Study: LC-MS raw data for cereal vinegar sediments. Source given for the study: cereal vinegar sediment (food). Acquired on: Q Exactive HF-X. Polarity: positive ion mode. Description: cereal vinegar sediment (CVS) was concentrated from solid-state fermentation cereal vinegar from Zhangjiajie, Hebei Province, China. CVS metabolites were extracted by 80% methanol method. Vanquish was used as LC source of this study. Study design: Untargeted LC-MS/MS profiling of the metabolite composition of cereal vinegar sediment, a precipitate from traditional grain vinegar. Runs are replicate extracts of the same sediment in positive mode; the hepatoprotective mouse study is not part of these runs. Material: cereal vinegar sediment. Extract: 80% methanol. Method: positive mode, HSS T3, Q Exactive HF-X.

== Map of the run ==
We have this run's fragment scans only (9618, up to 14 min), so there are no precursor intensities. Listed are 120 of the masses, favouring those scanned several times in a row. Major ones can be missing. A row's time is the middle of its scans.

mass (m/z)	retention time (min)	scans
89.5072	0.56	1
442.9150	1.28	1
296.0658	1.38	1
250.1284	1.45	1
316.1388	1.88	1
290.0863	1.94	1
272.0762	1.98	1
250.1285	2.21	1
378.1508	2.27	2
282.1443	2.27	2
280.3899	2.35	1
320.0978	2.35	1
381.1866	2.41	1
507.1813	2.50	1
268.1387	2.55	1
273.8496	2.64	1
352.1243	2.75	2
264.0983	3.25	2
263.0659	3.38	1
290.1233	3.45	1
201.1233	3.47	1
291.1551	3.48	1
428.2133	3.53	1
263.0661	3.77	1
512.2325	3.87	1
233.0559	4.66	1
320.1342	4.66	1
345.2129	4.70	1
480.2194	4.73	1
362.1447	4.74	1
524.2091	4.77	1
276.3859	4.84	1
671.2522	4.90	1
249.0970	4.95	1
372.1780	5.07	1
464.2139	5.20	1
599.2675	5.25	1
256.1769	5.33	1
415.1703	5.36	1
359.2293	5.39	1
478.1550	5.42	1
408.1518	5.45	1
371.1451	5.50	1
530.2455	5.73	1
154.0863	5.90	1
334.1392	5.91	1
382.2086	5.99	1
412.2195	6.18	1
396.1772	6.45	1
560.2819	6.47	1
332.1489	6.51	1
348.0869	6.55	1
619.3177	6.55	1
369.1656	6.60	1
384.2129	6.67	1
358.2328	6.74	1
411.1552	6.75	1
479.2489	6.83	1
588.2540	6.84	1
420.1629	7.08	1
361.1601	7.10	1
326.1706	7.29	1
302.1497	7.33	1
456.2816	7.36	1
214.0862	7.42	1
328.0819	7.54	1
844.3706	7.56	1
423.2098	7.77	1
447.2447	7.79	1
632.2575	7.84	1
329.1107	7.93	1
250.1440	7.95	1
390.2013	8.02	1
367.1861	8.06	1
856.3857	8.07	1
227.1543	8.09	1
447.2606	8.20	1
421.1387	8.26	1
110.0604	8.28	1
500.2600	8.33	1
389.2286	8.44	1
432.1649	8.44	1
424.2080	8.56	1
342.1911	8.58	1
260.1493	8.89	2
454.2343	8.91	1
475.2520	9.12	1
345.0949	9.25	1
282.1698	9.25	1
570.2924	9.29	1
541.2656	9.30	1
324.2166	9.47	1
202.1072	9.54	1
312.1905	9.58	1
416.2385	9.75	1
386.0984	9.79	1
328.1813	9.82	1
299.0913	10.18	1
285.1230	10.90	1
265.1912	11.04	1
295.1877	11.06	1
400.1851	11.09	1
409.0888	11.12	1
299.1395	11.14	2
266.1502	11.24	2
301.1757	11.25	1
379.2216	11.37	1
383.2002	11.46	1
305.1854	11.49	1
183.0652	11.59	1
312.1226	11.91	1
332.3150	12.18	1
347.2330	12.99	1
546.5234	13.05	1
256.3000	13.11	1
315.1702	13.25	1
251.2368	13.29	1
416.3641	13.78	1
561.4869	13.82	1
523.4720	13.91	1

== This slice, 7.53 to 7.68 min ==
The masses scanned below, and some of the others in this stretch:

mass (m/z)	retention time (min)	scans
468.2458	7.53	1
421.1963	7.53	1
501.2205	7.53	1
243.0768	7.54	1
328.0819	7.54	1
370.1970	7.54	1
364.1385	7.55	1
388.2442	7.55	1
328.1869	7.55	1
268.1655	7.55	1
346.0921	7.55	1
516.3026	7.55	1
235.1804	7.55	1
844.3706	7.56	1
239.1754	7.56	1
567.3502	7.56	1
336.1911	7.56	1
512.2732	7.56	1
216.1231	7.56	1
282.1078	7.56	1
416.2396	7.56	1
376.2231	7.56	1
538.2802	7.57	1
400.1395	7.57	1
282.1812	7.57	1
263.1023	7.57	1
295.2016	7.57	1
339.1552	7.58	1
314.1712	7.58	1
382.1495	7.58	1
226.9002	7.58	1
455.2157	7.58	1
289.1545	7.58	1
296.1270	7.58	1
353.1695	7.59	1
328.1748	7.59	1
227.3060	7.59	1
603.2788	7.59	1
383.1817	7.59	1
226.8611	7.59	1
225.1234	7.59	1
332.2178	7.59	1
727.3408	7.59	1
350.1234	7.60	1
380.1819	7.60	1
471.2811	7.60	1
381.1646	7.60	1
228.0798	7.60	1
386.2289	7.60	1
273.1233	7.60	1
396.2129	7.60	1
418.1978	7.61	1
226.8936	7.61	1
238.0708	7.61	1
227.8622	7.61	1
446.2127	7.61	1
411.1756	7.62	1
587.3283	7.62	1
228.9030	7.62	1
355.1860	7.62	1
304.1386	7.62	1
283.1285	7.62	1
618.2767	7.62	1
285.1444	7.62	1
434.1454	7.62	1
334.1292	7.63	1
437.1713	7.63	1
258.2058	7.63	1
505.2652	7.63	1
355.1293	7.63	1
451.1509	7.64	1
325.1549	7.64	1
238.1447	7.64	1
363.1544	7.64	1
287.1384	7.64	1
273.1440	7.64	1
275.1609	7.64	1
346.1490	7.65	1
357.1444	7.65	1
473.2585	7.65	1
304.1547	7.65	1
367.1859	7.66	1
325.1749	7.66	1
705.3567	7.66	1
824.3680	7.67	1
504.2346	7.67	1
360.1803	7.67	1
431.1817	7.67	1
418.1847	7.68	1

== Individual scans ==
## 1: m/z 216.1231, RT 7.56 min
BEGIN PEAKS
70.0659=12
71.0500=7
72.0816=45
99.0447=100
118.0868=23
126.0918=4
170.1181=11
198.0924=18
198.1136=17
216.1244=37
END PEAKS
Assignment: Composition C10H18NO4+; not identified further. Confidence 1.00. Class: Carboxylic acids and derivatives.
Peaks: 70.0659 = C4H8N+ (C6H10O4 lost); 71.0500 = C4H7O+ (C6H11NO3 lost); 72.0816 = C4H10N+ (C6H8O4 lost); 99.0447 = C5H7O2+ (C5H11NO2 lost); 118.0868 = C5H12NO2+ (C5H6O2 lost); 170.1181 = C9H16NO2+ (CH2O2 lost); 198.1136 = C10H16NO3+ (H2O lost); 216.1244 = C10H18NO4+ (precursor)

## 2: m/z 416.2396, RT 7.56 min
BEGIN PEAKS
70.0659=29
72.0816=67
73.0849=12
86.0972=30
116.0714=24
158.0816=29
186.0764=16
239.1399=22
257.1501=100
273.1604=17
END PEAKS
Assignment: C19H34N3O7+; most likely C19H33N3O7 as [M+H]+. No structure assigned. Confidence 0.97.
Peaks: 70.0659 = C4H8N+; 72.0816 = C4H10N+; 86.0972 = C5H12N+; 116.0714 = C5H10NO2+; 158.0816 = C7H12NO3+; 186.0764 = C8H12NO4+; 239.1399 = C12H19N2O3+ (C7H15NO4 lost); 257.1501 = C12H21N2O4+ (C7H13NO3 lost); 273.1604 = C16H21N2O2+

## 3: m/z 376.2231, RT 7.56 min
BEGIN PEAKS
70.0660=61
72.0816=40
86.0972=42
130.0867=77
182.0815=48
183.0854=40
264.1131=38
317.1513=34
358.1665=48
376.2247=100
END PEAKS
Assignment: Composition C20H30N3O4+; not identified further. This ion alone may not settle the call. Confidence 0.97.
Peaks: 70.0660 = C4H8N+; 72.0816 = C4H10N+; 86.0972 = C5H12N+; 130.0867 = C6H12NO2+; 182.0815 = C9H12NO3+ (C11H18N2O lost); 317.1513 = C17H21N2O4+ (C3H9N lost); 376.2247 = C20H30N3O4+ (precursor)

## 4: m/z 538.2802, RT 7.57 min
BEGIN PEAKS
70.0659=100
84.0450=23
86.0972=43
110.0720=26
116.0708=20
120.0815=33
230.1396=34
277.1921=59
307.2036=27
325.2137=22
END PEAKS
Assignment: Ion formula probably C26H45NNaO7S+. This spectrum alone may not be enough to confirm it. Confidence 0.68.
Peaks: 70.0659 = C4H8N+; 84.0450 = C4H6NO+; 86.0972 = C5H12N+; 116.0708 = C5H10NO2+; 120.0815 = C8H10N+; 230.1396 = C11H20NO4+

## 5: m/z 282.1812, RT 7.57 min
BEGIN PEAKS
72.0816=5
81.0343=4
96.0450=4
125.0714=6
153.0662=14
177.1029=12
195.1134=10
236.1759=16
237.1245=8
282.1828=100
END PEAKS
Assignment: C14H24N3O3+; most likely C14H23N3O3 as [M+H]+. No structure assigned. Confidence 0.84.
Peaks: 72.0816 = C4H10N+; 81.0343 = C5H5O+; 96.0450 = C5H6NO+ (C9H18N2O2 lost); 125.0714 = C6H9N2O+ (C8H15NO2 lost); 153.0662 = C7H9N2O2+ (C7H15NO lost); 177.1029 = C10H13N2O+ (C4H11NO2 lost); 195.1134 = C10H15N2O2+ (C4H9NO lost); 236.1759 = C13H22N3O+ (CH2O2 lost); 237.1245 = C12H17N2O3+ (C2H7N lost); 282.1828 = C14H24N3O3+ (precursor)

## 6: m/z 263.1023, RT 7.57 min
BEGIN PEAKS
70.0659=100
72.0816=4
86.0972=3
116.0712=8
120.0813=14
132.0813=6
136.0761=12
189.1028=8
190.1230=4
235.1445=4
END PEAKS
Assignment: C13H15N2O4+; most likely C13H14N2O4 as [M+H]+. No structure assigned. Confidence 0.82. Class: Carboxylic acids and derivatives.
Peaks: 70.0659 = C4H8N+ (C9H7NO4 lost); 72.0816 = C4H10N+ (C9H5NO4 lost); 116.0712 = C5H10NO2+ (C8H5NO2 lost); 120.0813 = C8H10N+ (C5H5NO4 lost); 132.0813 = C9H10N+ (C4H5NO4 lost); 136.0761 = C8H10NO+ (C5H5NO3 lost); 189.1028 = C11H13N2O+ (C2H2O3 lost)

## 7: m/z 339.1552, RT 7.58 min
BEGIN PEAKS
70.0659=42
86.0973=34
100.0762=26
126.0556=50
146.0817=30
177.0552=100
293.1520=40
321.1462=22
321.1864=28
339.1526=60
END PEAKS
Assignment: Composition C16H23N2O6+; not identified further. Confidence 1.00.
Peaks: 70.0659 = C4H8N+; 86.0973 = C5H12N+; 100.0762 = C5H10NO+; 126.0556 = C6H8NO2+; 146.0817 = C6H12NO3+ (C10H11NO3 lost); 177.0552 = C10H9O3+ (C6H14N2O3 lost); 293.1520 = C15H21N2O4+ (CH2O2 lost); 321.1462 = C16H21N2O5+ (H2O lost)

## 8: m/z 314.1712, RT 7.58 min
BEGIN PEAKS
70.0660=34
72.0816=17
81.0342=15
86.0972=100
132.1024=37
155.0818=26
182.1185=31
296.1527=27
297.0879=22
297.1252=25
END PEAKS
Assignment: C14H24N3O5+; most likely C14H23N3O5 as [M+H]+. No structure assigned. Confidence 0.82.
Peaks: 70.0660 = C4H8N+; 72.0816 = C4H10N+; 81.0342 = C5H5O+; 86.0972 = C5H12N+; 132.1024 = C6H14NO2+ (C8H10N2O3 lost); 155.0818 = C7H11N2O2+ (C7H13NO3 lost); 182.1185 = C10H16NO2+ (C4H8N2O3 lost)

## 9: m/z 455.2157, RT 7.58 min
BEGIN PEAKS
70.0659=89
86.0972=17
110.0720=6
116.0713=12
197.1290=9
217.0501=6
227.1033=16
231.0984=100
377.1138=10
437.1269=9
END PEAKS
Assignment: Low-mass fragments fit 116.0713 C5H10NO2+, 110.0720 C5H8N3+, 86.0972 C5H12N+, 70.0659 C4H8N+.

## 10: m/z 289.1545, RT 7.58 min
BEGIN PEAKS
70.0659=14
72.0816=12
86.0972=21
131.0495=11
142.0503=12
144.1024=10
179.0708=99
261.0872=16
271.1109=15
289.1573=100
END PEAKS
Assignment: Ion formula probably C16H21N2O3+. This ion alone may not settle the call. Confidence 0.57.
Peaks: 70.0659 = C4H8N+; 72.0816 = C4H10N+; 86.0972 = C5H12N+; 131.0495 = C9H7O+ (C7H14N2O2 lost); 142.0503 = C6H8NO3+ (C10H13N lost); 144.1024 = C7H14NO2+ (C9H7NO lost); 179.0708 = C10H11O3+ (C6H10N2 lost); 289.1573 = C16H21N2O3+ (precursor)

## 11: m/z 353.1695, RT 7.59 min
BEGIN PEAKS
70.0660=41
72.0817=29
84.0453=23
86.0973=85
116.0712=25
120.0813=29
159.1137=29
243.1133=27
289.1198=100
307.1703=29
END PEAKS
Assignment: Low-mass fragments fit 159.1137 C7H15N2O2+, 120.0813 C8H10N+, 116.0712 C5H10NO2+, 86.0973 C5H12N+, 84.0453 C4H6NO+, 72.0817 C4H10N+, 70.0660 C4H8N+.

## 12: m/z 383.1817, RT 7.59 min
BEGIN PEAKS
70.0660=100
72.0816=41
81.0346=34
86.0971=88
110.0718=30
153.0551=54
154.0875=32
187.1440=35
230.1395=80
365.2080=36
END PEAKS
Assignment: Ion formula probably C18H27N2O7+. This ion alone may not settle the call. Confidence 0.56.
Peaks: 70.0660 = C4H8N+; 72.0816 = C4H10N+; 81.0346 = C5H5O+; 86.0971 = C5H12N+; 153.0551 = C8H9O3+; 154.0875 = C8H12NO2+; 187.1440 = C9H19N2O2+ (C9H8O5 lost); 230.1395 = C11H20NO4+ (C7H7NO3 lost)

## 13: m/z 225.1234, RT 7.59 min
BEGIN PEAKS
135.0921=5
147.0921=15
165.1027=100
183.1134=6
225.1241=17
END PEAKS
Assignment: Composition C11H17N2O3+; not identified further. Confidence 1.00.
Peaks: 135.0921 = C8H11N2+ (C3H6O3 lost); 147.0921 = C9H11N2+ (C2H6O3 lost); 165.1027 = C9H13N2O+ (C2H4O2 lost); 183.1134 = C9H15N2O2+ (C2H2O lost); 225.1241 = C11H17N2O3+ (precursor)

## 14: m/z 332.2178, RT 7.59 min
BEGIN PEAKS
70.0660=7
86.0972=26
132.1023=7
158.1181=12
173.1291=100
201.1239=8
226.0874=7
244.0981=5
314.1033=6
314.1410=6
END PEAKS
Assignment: C15H30N3O5+; most likely C15H29N3O5 as [M+H]+. No structure assigned. Confidence 0.98.
Peaks: 70.0660 = C4H8N+; 86.0972 = C5H12N+; 132.1023 = C6H14NO2+; 158.1181 = C8H16NO2+ (C7H14N2O3 lost); 173.1291 = C8H17N2O2+ (C7H13NO3 lost); 201.1239 = C9H17N2O3+ (C6H13NO2 lost)

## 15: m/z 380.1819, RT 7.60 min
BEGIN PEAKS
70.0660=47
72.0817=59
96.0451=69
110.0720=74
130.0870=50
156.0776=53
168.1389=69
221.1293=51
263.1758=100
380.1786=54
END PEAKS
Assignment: Ion formula probably C18H26N3O6+. Confidence 0.79.
Peaks: 70.0660 = C4H8N+; 72.0817 = C4H10N+; 96.0451 = C5H6NO+; 110.0720 = C5H8N3+; 130.0870 = C6H12NO2+; 156.0776 = C6H10N3O2+; 168.1389 = C10H18NO+; 221.1293 = C12H17N2O2+ (C6H9NO4 lost); 263.1758 = C15H23N2O2+ (C3H3NO4 lost)

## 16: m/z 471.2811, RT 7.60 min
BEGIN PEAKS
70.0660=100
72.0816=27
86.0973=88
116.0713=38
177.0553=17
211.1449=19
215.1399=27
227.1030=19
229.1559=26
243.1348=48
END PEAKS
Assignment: C22H39N4O7+; most likely C22H38N4O7 as [M+H]+. No structure assigned. Confidence 0.96.
Peaks: 70.0660 = C4H8N+; 72.0816 = C4H10N+; 86.0973 = C5H12N+; 116.0713 = C5H10NO2+; 177.0553 = C10H9O3+; 211.1449 = C11H19N2O2+; 215.1399 = C10H19N2O3+; 227.1030 = C10H15N2O4+; 229.1559 = C11H21N2O3+; 243.1348 = C11H19N2O4+

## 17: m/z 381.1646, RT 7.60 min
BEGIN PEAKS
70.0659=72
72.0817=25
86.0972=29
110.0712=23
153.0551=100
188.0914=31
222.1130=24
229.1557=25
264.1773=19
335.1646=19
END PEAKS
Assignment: Ion formula probably C18H25N2O7+. This ion alone may not settle the call. Confidence 0.53.
Peaks: 70.0659 = C4H8N+; 72.0817 = C4H10N+; 86.0972 = C5H12N+; 153.0551 = C8H9O3+; 222.1130 = C12H16NO3+ (C6H9NO4 lost); 229.1557 = C11H21N2O3+ (C7H4O4 lost)

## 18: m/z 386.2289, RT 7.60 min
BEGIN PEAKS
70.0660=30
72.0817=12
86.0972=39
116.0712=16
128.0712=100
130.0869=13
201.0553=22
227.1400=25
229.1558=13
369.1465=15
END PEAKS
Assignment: Composition C18H32N3O6+; not identified further. Confidence 0.97.
Peaks: 70.0660 = C4H8N+; 72.0817 = C4H10N+; 86.0972 = C5H12N+; 116.0712 = C5H10NO2+; 128.0712 = C6H10NO2+; 130.0869 = C6H12NO2+; 201.0553 = C12H9O3+; 227.1400 = C11H19N2O3+ (C7H13NO3 lost); 229.1558 = C11H21N2O3+ (C7H11NO3 lost)

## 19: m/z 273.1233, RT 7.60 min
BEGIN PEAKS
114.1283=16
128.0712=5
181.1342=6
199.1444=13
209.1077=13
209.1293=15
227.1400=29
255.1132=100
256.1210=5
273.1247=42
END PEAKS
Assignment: Composition C15H17N2O3+; not identified further. Confidence 0.97.
Peaks: 128.0712 = C6H10NO2+ (C9H7NO lost); 209.1077 = C14H13N2+ (CH2O2 + H2O lost); 255.1132 = C15H15N2O2+ (H2O lost); 273.1247 = C15H17N2O3+ (precursor)

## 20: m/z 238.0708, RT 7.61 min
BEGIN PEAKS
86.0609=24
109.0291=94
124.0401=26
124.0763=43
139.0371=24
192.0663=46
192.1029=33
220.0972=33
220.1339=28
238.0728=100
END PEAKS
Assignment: Composition C11H12NO5+; not identified further. Confidence 1.00.
Peaks: 86.0609 = C4H8NO+ (C7H4O4 lost); 109.0291 = C6H5O2+ (C5H7NO3 lost); 124.0401 = C6H6NO2+ (C5H6O3 lost); 124.0763 = C7H10NO+ (C4H2O4 lost); 192.0663 = C10H10NO3+ (CH2O2 lost); 238.0728 = C11H12NO5+ (precursor)

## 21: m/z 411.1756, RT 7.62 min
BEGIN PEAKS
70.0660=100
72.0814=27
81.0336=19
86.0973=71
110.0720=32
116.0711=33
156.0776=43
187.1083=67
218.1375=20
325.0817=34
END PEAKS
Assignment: Low-mass fragments fit 156.0776 C6H10N3O2+, 116.0711 C5H10NO2+, 110.0720 C5H8N3+, 86.0973 C5H12N+, 81.0336 C5H5O+, 72.0814 C4H10N+, 70.0660 C4H8N+.

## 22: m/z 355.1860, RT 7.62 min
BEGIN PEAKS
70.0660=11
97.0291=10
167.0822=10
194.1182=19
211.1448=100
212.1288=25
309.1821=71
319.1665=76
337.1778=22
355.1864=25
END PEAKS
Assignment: C17H27N2O6+; most likely C17H26N2O6 as [M+H]+. No structure assigned. Confidence 0.84.
Peaks: 70.0660 = C4H8N+; 97.0291 = C5H5O2+; 167.0822 = C8H11N2O2+ (C9H16O4 lost); 194.1182 = C11H16NO2+ (C6H11NO4 lost); 211.1448 = C11H19N2O2+ (C6H8O4 lost); 212.1288 = C11H18NO3+ (C6H9NO3 lost); 309.1821 = C16H25N2O4+ (CH2O2 lost); 319.1665 = C17H23N2O4+ (2 H2O lost); 337.1778 = C17H25N2O5+ (H2O lost); 355.1864 = C17H27N2O6+ (precursor)
Chance of each structure for C17H26N2O6 [M+H]+: CC(C)CC1C(=O)N2CCCC2C2(O)OC(C(=O)O)(C(C)C)C(=O)N12: 0.27; not listed: 0.73

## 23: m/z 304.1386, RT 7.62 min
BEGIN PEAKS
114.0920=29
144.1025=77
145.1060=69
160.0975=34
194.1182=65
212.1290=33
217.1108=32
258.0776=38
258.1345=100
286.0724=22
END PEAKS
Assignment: C13H22NO7+; most likely C13H21NO7 as [M+H]+. No structure assigned. Confidence 0.85.
Peaks: 114.0920 = C6H12NO+ (C7H10O6 lost); 144.1025 = C7H14NO2+ (C6H8O5 lost); 160.0975 = C7H14NO3+ (C6H8O4 lost); 194.1182 = C11H16NO2+ (C2H6O5 lost); 212.1290 = C11H18NO3+ (C2H4O4 lost); 258.1345 = C12H20NO5+ (CH2O2 lost)

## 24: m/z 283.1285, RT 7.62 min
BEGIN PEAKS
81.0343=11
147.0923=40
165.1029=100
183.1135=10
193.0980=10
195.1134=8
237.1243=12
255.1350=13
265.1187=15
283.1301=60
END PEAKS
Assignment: Composition C13H19N2O5+; not identified further. Confidence 0.98.
Peaks: 81.0343 = C5H5O+; 147.0923 = C9H11N2+ (C4H8O5 lost); 165.1029 = C9H13N2O+ (C4H6O4 lost); 183.1135 = C9H15N2O2+ (C4H4O3 lost); 193.0980 = C10H13N2O2+ (C3H6O3 lost); 195.1134 = C10H15N2O2+ (C3H4O3 lost); 237.1243 = C12H17N2O3+ (CH2O2 lost); 255.1350 = C12H19N2O4+ (CO lost); 265.1187 = C13H17N2O4+ (H2O lost); 283.1301 = C13H19N2O5+ (precursor)

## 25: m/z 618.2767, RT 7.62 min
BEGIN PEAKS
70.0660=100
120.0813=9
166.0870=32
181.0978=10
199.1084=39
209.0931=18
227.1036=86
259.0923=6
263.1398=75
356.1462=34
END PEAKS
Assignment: C29H40N5O10+; most likely C29H39N5O10 as [M+H]+. No structure assigned. Confidence 0.94.
Peaks: 70.0660 = C4H8N+; 120.0813 = C8H10N+; 166.0870 = C9H12NO2+; 181.0978 = C9H13N2O2+; 199.1084 = C9H15N2O3+; 209.0931 = C10H13N2O3+; 227.1036 = C10H15N2O4+; 263.1398 = C14H19N2O3+; 356.1462 = C15H22N3O7+

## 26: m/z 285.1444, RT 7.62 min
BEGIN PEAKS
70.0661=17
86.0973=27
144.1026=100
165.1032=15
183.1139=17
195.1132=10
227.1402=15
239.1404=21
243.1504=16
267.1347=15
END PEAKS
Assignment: Ion formula probably C13H21N2O5+. Confidence 0.72.
Peaks: 70.0661 = C4H8N+; 86.0973 = C5H12N+ (C8H9NO5 lost); 144.1026 = C7H14NO2+ (C6H7NO3 lost); 165.1032 = C9H13N2O+ (C4H8O4 lost); 183.1139 = C9H15N2O2+ (C4H6O3 lost); 195.1132 = C10H15N2O2+ (C3H6O3 lost); 227.1402 = C11H19N2O3+ (C2H2O2 lost); 239.1404 = C12H19N2O3+ (CH2O2 lost); 267.1347 = C13H19N2O4+ (H2O lost)

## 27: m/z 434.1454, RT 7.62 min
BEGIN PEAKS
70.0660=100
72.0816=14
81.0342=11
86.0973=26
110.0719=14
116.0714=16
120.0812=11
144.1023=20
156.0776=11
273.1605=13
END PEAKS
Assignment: Low-mass fragments fit 156.0776 C6H10N3O2+, 144.1023 C7H14NO2+, 120.0812 C8H10N+, 116.0714 C5H10NO2+, 110.0719 C5H8N3+, 86.0973 C5H12N+, 81.0342 C5H5O+, 72.0816 C4H10N+, 70.0660 C4H8N+.

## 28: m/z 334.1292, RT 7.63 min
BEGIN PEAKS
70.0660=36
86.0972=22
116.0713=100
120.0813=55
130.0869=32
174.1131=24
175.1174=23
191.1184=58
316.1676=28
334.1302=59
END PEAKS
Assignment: C17H20NO6+; most likely C17H19NO6 as [M+H]+. No structure assigned. Confidence 0.83.
Peaks: 70.0660 = C4H8N+; 86.0972 = C5H12N+; 116.0713 = C5H10NO2+; 120.0813 = C8H10N+; 130.0869 = C6H12NO2+; 334.1302 = C17H20NO6+ (precursor)

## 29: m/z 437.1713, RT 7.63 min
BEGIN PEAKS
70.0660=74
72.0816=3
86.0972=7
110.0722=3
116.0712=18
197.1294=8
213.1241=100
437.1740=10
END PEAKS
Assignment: Formula candidates: C24H25N2O6+ 0.26. Low-mass fragments fit 116.0712 C5H10NO2+, 86.0972 C5H12N+, 70.0660 C4H8N+.

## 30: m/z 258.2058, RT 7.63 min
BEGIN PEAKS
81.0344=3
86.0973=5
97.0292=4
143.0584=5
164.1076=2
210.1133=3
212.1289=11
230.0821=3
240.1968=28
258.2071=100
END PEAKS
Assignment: Ion formula probably C14H28NO3+. Confidence 0.78.
Peaks: 81.0344 = C5H5O+; 86.0973 = C5H12N+ (C9H16O3 lost); 97.0292 = C5H5O2+; 240.1968 = C14H26NO2+ (H2O lost); 258.2071 = C14H28NO3+ (precursor)

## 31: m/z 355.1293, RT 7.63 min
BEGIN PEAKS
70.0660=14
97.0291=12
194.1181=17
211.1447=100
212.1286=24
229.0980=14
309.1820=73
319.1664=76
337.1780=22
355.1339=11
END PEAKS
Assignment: Low-mass fragments fit 97.0291 C5H5O2+, 70.0660 C4H8N+.

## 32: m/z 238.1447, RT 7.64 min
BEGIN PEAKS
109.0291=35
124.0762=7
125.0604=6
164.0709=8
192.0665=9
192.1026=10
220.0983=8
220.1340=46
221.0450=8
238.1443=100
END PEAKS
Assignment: Ion formula probably C13H20NO3+. Confidence 0.51.
Peaks: 109.0291 = C6H5O2+ (C7H15NO lost); 124.0762 = C7H10NO+ (C6H10O2 lost); 125.0604 = C7H9O2+ (C6H11NO lost); 164.0709 = C9H10NO2+ (C4H10O lost); 192.1026 = C11H14NO2+ (C2H6O lost); 220.1340 = C13H18NO2+ (H2O lost); 238.1443 = C13H20NO3+ (precursor)

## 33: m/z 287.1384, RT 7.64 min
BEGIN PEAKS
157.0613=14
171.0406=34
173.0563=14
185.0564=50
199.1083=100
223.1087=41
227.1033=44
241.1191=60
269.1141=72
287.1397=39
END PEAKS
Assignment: Ion formula probably C16H19N2O3+. A better scan would help confirm this.

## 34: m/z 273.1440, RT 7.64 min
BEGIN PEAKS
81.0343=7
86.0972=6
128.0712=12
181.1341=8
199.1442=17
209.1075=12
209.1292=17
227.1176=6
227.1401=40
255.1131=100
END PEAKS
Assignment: Ion formula probably C12H21N2O5+. This ion alone may not settle the call.

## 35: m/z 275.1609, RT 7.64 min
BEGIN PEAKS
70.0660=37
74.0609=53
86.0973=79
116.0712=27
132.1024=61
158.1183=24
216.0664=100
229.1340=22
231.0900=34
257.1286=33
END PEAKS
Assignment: C12H23N2O5+; most likely C12H22N2O5 as [M+H]+. No structure assigned. Confidence 0.98. Class: Carboxylic acids and derivatives.
Peaks: 70.0660 = C4H8N+; 74.0609 = C3H8NO+; 86.0973 = C5H12N+ (C7H11NO5 lost); 116.0712 = C5H10NO2+ (C7H13NO3 lost); 132.1024 = C6H14NO2+ (C6H9NO3 lost); 158.1183 = C8H16NO2+ (C4H7NO3 lost)

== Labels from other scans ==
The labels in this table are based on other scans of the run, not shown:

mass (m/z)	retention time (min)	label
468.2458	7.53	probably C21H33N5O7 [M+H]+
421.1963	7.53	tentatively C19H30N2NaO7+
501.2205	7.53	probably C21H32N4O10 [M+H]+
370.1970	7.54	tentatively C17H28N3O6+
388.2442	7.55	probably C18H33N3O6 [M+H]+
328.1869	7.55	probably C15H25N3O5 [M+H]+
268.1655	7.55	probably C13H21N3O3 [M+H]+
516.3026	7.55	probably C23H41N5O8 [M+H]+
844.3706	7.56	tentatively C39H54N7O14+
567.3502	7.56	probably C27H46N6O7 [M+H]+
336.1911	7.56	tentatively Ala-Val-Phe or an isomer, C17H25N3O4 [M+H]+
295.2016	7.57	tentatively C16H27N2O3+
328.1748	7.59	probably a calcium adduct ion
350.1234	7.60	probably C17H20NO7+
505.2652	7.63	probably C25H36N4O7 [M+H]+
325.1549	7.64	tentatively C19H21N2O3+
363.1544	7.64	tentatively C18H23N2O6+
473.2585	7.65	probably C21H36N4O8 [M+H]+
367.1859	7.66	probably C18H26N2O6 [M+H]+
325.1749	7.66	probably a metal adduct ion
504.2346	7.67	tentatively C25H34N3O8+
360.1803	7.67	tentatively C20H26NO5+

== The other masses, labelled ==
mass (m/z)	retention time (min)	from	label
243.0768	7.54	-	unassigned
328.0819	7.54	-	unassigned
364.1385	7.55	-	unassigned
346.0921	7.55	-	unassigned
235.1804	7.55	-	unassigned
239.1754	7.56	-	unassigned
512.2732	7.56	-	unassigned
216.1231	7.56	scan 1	C10H18NO4+
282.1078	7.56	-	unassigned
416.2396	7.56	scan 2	probably C19H33N3O7 [M+H]+
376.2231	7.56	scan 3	probably C20H30N3O4+
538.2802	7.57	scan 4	tentatively C26H45NNaO7S+
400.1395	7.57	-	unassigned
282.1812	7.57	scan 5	probably C14H23N3O3 [M+H]+
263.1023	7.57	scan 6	probably C13H14N2O4 [M+H]+
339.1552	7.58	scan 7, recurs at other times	C16H23N2O6+ (perhaps background, or a peak's tail)
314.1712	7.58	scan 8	probably C14H23N3O5 [M+H]+
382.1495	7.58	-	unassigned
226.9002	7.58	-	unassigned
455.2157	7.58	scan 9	unassigned
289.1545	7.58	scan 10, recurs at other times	tentatively C16H21N2O3+ (perhaps background, or a peak's tail)
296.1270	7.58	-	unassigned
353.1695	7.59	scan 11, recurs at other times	unassigned (perhaps background, or a peak's tail)
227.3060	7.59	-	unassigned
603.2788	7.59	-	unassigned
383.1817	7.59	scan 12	tentatively C18H27N2O7+
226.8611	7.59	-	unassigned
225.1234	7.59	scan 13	C11H17N2O3+
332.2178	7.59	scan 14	probably C15H29N3O5 [M+H]+
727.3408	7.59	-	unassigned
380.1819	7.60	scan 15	tentatively C18H26N3O6+
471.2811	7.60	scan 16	probably C22H38N4O7 [M+H]+
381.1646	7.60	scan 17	tentatively C18H25N2O7+
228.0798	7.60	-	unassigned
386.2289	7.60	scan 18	C18H32N3O6+
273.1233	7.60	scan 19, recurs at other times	C15H17N2O3+ (perhaps background, or a peak's tail)
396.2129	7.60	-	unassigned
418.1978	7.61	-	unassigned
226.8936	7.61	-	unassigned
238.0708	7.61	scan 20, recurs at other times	C11H12NO5+ (perhaps background, or a peak's tail)
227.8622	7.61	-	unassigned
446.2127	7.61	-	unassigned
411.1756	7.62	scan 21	unassigned
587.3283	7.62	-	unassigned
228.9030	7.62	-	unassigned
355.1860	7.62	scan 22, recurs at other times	probably C17H26N2O6 [M+H]+ (perhaps background, or a peak's tail)
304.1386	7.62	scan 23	probably C13H21NO7 [M+H]+
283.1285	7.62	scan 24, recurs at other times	C13H19N2O5+ (perhaps background, or a peak's tail)
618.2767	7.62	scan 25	probably C29H39N5O10 [M+H]+
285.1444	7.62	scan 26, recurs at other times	tentatively C13H21N2O5+ (perhaps background, or a peak's tail)
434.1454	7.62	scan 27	unassigned
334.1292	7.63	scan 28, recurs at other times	probably C17H19NO6 [M+H]+ (perhaps background, or a peak's tail)
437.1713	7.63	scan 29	unassigned
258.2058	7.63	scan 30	tentatively C14H28NO3+
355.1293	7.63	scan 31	unassigned
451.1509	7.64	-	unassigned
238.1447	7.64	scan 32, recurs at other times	tentatively C13H20NO3+ (perhaps background, or a peak's tail)
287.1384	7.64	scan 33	tentatively C16H19N2O3+
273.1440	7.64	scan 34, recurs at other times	tentatively C12H21N2O5+ (perhaps background, or a peak's tail)
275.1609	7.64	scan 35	probably C12H22N2O5 [M+H]+
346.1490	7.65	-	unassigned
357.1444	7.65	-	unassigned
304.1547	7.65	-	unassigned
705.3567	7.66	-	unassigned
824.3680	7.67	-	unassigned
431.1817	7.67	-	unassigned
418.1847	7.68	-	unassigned